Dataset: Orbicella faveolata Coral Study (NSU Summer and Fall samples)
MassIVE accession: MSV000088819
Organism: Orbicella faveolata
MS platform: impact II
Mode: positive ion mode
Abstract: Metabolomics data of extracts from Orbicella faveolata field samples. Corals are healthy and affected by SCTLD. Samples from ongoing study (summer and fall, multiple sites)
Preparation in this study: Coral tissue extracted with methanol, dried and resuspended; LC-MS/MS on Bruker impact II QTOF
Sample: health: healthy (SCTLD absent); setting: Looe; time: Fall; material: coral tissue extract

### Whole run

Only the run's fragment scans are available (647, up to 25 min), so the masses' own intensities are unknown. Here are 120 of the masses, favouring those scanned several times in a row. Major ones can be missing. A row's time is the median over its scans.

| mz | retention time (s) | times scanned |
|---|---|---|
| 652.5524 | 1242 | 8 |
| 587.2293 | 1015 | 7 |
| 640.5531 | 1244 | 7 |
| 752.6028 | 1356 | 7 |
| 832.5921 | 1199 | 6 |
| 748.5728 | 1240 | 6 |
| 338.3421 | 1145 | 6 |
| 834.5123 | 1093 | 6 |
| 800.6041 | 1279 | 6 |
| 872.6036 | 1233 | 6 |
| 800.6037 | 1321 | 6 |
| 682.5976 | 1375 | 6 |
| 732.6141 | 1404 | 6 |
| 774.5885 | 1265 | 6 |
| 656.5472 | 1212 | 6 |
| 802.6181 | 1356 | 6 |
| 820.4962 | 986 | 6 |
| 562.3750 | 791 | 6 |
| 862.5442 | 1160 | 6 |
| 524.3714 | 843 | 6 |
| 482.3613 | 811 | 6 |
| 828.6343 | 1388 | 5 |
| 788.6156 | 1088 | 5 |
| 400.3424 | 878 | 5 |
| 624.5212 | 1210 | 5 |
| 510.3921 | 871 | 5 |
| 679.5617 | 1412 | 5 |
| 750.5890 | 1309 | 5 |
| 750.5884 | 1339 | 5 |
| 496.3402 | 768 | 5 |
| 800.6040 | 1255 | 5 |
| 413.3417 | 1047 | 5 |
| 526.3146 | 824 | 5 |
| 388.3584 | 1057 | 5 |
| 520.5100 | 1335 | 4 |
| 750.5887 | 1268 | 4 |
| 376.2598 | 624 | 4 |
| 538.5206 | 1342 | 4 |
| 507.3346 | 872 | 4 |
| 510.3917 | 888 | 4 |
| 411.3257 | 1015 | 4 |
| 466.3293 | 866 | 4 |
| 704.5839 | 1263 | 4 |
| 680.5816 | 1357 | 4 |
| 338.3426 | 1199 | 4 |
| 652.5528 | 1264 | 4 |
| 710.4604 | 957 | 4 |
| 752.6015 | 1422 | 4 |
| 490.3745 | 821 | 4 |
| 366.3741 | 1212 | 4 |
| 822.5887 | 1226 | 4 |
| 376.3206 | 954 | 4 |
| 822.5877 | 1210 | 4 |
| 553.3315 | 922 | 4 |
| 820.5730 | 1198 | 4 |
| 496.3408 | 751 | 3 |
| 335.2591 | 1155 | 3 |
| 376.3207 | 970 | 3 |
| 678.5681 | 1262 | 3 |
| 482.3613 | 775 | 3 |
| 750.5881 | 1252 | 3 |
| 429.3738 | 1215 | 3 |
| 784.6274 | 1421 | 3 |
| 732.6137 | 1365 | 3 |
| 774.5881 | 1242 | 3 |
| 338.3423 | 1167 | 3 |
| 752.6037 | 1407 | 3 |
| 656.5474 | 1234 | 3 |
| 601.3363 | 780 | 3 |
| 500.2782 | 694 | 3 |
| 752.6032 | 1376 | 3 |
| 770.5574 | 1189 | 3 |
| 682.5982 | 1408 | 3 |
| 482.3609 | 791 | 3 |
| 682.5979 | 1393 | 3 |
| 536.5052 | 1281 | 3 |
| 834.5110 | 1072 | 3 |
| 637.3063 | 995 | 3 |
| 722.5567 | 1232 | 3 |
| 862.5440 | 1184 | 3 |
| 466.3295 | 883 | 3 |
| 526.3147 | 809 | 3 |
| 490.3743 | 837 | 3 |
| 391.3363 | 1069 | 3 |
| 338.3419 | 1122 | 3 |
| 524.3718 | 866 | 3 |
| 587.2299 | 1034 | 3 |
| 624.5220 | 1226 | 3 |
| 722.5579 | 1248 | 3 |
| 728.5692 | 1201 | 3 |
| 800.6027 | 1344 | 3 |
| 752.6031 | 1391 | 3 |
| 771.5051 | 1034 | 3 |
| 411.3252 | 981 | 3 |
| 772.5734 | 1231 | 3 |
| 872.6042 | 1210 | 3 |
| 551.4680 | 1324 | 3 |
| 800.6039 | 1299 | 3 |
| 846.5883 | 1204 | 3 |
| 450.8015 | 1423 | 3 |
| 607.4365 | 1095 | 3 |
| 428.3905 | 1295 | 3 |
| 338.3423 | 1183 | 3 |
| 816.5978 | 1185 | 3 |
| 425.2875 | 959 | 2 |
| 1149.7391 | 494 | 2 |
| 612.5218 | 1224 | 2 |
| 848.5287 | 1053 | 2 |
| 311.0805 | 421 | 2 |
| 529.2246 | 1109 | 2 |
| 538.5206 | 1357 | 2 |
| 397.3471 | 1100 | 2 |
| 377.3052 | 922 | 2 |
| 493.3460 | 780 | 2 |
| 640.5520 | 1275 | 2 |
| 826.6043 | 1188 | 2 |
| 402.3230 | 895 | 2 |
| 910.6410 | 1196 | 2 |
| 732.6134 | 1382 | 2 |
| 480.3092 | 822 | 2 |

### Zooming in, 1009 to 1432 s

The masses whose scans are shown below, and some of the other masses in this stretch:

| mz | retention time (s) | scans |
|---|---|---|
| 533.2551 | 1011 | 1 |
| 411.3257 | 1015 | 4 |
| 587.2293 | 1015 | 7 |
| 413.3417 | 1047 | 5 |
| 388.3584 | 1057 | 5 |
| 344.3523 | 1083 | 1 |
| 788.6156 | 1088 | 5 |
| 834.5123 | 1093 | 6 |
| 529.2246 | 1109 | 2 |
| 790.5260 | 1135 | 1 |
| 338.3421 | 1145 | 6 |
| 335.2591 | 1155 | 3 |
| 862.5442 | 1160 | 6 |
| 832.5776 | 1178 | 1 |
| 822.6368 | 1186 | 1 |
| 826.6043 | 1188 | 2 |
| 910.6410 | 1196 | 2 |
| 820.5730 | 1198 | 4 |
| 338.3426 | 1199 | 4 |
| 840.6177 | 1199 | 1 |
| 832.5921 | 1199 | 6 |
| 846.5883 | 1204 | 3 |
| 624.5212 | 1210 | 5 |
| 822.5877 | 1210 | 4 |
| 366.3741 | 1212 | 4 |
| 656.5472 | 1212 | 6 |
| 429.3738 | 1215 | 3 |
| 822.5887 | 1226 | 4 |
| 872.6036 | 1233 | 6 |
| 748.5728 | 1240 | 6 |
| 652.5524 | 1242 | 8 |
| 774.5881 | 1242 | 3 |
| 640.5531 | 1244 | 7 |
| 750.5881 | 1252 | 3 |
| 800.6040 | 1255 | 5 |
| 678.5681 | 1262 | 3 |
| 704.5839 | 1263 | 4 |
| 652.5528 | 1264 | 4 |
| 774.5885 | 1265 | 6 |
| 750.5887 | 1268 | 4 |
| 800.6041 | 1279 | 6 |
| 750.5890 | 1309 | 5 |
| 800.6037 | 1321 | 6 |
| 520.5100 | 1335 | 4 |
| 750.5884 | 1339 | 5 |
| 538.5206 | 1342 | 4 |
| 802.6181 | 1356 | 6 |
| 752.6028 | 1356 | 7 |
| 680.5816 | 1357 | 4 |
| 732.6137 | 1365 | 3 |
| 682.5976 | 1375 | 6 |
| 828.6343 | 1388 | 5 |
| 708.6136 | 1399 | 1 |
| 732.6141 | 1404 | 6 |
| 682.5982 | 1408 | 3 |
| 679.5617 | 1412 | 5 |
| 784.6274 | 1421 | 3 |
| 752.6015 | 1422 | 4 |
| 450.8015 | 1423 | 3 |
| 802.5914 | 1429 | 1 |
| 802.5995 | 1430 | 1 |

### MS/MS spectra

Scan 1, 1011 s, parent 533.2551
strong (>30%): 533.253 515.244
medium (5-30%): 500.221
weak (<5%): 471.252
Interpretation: Fragments: 515.244 C33H31N4O2+, 471.252 C32H31N4+. Ion C33H33N4O3+, likely [M+H]+ of C33H32N4O3; structure open. Class: Tetrapyrroles and derivatives.

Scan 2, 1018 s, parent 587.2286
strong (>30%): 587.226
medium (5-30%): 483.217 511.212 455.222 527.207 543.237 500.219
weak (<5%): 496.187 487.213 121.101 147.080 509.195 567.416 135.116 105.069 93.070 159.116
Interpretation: Tentative composition C35H31N4O5+. A better scan would help confirm this.
Structure candidates for C35H30N4O5 [M+H]+, most likely first:
C=CC1=C(C)c2cc3[nH]c(c(C=CC(=O)O)c3C)c3c4nc(cc5[nH]c(cc1n2)c(C)c5C=C)C(C)=C4C(=O)C3C(=O)OC (27%)
not listed (73%)

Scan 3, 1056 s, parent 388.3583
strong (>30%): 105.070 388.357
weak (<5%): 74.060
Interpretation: Assigned product ions: 105.070 C8H9+, 74.060 C3H8NO+. Tentative composition C26H46NO+.

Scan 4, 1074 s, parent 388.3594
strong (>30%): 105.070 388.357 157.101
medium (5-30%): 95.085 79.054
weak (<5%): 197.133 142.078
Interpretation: Assigned ions: 157.101 C12H13+, 105.070 C8H9+, 95.085 C7H11+, 79.054 C6H7+. Tentative composition C26H46NO+.

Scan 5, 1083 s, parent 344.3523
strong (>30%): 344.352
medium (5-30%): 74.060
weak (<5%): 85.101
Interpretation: Assigned product ions: 85.101 C6H13+, 74.060 C3H8NO+. Ion formula C21H46NO2+; adduct and structure open. Possibly formed in the source.

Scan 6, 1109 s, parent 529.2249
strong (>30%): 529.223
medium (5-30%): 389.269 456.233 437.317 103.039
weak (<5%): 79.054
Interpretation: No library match. Formula: undetermined. Fragments with one fitting formula: 103.039 C4H7O3+, 79.054 C6H7+.

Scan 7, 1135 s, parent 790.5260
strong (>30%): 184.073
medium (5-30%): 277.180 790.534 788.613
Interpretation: Tentative composition C41H77NO11P+. A better scan would help confirm this.

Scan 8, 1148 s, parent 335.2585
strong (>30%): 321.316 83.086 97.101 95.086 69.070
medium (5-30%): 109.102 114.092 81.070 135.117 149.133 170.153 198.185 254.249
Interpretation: Tentative composition C21H35O3+. A better scan would help confirm this.
Structure candidates for C21H34O3 [M+H]+, most likely first:
CC1CCC(C)(COC(=O)C2C(=O)C3(C)CCC2C3(C)C)C1(C)C (9%)
3-[(Z)-hexadec-7-enyl]-4-methylfuran-2,5-dione, CCCCCCCCC=CCCCCCCC1=C(C)C(=O)OC1=O (7%)
3-[(Z)-hexadec-4-enyl]-4-methylfuran-2,5-dione, CCCCCCCCCCCC=CCCCC1=C(C)C(=O)OC1=O (5%)
not listed (79%)

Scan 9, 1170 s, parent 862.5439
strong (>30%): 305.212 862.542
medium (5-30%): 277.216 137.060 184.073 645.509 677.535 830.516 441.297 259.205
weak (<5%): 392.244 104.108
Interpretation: Assigned product ions: 305.212 C19H29O3+, 277.216 C18H29O2+. Tentative composition C44H81NO13P+.
Structure candidates for C44H80NO13P [M+H]+, most likely first:
CCCCCCCCCCCCCCCCCC(=O)OCC(COP(=O)(O)OCC(N)C(=O)O)OC(=O)CCCCCCC1C(O)CC(=O)C1C=CC(O)CCCCC (7%)
CCCCCCCCCCCCCCCCCC(=O)OC(COC(=O)CCCCCCC1C(=O)CC(O)C1C=CC(O)CCCCC)COP(=O)(O)OCC(N)C(=O)O (5%)
not listed (88%)

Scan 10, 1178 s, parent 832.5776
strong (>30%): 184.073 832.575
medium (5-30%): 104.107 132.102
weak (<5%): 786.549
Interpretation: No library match. Formula: undetermined. Fragments with one fitting formula: 132.102 C6H14NO2+, 104.107 C5H14NO+.

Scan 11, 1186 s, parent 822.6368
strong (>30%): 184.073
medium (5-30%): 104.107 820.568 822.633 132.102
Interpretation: Fragments: 132.102 C6H14NO2+, 104.107 C5H14NO+. Ion C48H89NO7P+, likely [M+H]+ of C48H88NO7P; structure open.

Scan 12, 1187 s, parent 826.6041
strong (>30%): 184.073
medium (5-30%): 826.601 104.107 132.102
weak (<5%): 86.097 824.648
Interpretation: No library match. Formula: undetermined. Fragments with one fitting formula: 132.102 C6H14NO2+, 104.107 C5H14NO+. Possible markers: 104.107 (choline).

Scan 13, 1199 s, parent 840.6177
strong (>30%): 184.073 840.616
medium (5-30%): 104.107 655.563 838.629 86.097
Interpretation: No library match. Formula: undetermined. Fragments with one fitting formula: 104.107 C5H14NO+, 86.097 C5H12N+. Possible markers: 104.107 (choline).

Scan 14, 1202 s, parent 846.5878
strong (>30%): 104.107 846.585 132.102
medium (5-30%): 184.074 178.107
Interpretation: Assigned ions: 178.107 C7H16NO4+, 132.102 C6H14NO2+, 104.107 C5H14NO+. Tentative composition C52H80NO8+.

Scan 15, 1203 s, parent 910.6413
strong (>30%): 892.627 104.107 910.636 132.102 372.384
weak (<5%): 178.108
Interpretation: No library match. Formula: undetermined. Losses from the precursor: H2O to 892.627. Fragments with one fitting formula: 132.102 C6H14NO2+, 104.107 C5H14NO+. Possible markers: 104.107 (choline).

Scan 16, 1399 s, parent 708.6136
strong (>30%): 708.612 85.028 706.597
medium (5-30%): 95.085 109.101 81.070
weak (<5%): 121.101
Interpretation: Tentative composition C43H82NO6+. A better scan would help confirm this.

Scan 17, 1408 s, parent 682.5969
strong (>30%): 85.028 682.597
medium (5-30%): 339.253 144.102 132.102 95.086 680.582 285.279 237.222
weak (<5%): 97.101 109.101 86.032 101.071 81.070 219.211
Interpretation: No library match. Formula candidates: C41H80NO6+, score 0.84. If C41H80NO6+: fragments: 339.253 C20H35O4+, 95.086 C7H11+, 85.028 C4H5O2+.

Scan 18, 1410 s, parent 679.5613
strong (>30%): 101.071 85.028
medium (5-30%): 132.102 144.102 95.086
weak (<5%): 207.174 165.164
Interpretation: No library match. Formula candidates: C40H75N2O6+, score 0.27. Fragments with one fitting formula: 144.102 C7H14NO2+, 132.102 C6H14NO2+, 101.071 C4H9N2O+, 95.086 C7H11+, 85.028 C4H5O2+.

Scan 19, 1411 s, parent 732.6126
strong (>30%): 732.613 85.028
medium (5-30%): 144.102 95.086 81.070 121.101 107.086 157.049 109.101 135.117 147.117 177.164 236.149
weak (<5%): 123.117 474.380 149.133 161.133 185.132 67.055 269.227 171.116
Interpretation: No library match. Formula candidates: C45H82NO6+, score 0.57. If C45H82NO6+: fragment formulas: 121.101 C9H13+, 95.086 C7H11+, 85.028 C4H5O2+, 81.070 C6H9+.

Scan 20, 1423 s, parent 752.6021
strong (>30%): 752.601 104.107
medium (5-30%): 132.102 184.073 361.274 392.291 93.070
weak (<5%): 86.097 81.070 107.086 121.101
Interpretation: Tentative composition C44H82NO8+.

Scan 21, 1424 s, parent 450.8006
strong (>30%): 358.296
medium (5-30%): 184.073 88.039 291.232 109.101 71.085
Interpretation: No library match. Formula: undetermined. Fragments with one fitting formula: 109.101 C8H13+, 88.039 C3H6NO2+, 71.085 C5H11+.

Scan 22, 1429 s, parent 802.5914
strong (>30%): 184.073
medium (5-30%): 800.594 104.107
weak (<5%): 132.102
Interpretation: Probably PC 36:2;O, C44H84NO9P, as [M+H]+. A better scan would help confirm this.

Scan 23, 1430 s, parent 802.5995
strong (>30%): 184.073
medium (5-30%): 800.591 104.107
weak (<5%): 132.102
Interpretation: Fragments: 132.102 C6H14NO2+, 104.107 C5H14NO+. Probably PC 36:2;O, C44H84NO9P, as [M+H]+.

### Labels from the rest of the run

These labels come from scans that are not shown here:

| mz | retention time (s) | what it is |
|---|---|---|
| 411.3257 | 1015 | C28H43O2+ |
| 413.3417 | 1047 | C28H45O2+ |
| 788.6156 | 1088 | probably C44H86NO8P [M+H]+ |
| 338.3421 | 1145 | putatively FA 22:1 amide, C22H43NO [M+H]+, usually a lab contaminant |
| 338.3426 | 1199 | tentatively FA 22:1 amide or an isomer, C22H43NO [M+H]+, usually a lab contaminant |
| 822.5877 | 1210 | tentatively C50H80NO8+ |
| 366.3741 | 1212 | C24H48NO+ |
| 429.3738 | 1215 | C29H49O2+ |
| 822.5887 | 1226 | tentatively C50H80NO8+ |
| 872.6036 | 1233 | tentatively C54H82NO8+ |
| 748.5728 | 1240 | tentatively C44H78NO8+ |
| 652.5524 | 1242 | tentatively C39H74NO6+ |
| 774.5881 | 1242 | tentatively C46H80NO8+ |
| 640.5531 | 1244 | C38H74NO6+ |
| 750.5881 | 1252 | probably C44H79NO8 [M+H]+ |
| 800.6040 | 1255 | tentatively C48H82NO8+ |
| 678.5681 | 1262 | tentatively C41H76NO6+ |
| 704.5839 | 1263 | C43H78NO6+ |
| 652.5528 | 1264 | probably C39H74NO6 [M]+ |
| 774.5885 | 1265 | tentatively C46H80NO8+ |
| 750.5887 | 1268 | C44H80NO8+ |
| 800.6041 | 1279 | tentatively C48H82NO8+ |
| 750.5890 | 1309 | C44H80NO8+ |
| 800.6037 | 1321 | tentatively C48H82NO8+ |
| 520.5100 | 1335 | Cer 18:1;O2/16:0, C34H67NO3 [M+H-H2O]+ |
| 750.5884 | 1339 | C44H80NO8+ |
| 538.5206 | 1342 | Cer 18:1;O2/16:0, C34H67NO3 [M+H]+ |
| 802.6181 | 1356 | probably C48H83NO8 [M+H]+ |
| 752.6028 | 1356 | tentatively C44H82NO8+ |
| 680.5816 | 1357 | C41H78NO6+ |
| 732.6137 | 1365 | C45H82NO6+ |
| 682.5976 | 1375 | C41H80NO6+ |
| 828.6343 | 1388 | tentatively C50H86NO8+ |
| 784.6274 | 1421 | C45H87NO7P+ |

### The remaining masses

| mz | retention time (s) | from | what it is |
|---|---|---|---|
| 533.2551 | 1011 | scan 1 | probably C33H32N4O3 [M+H]+ |
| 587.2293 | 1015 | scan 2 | tentatively C35H31N4O5+ |
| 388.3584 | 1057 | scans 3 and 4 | tentatively C26H46NO+ |
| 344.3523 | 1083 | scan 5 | C21H46NO2+ |
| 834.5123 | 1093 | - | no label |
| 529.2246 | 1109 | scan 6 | no label |
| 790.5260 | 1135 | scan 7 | tentatively C41H77NO11P+ |
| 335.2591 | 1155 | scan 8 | tentatively C21H35O3+ |
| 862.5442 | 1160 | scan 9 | tentatively C44H81NO13P+ |
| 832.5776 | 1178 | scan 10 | no label |
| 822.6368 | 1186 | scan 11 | probably C48H88NO7P [M+H]+ |
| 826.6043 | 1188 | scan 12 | no label |
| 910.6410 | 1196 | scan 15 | no label |
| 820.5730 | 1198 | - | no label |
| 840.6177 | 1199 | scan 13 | no label |
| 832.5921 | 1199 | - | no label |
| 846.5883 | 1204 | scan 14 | tentatively C52H80NO8+ |
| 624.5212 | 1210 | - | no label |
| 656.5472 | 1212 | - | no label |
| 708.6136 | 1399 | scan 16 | tentatively C43H82NO6+ |
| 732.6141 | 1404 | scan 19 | no label |
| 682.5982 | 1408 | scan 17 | no label |
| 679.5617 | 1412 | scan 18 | no label |
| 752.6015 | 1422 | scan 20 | tentatively C44H82NO8+ |
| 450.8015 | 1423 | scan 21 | no label |
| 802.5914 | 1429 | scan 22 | likely PC 36:2;O, C44H84NO9P [M+H]+ |
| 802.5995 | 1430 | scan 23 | likely PC 36:2;O, C44H84NO9P [M+H]+ |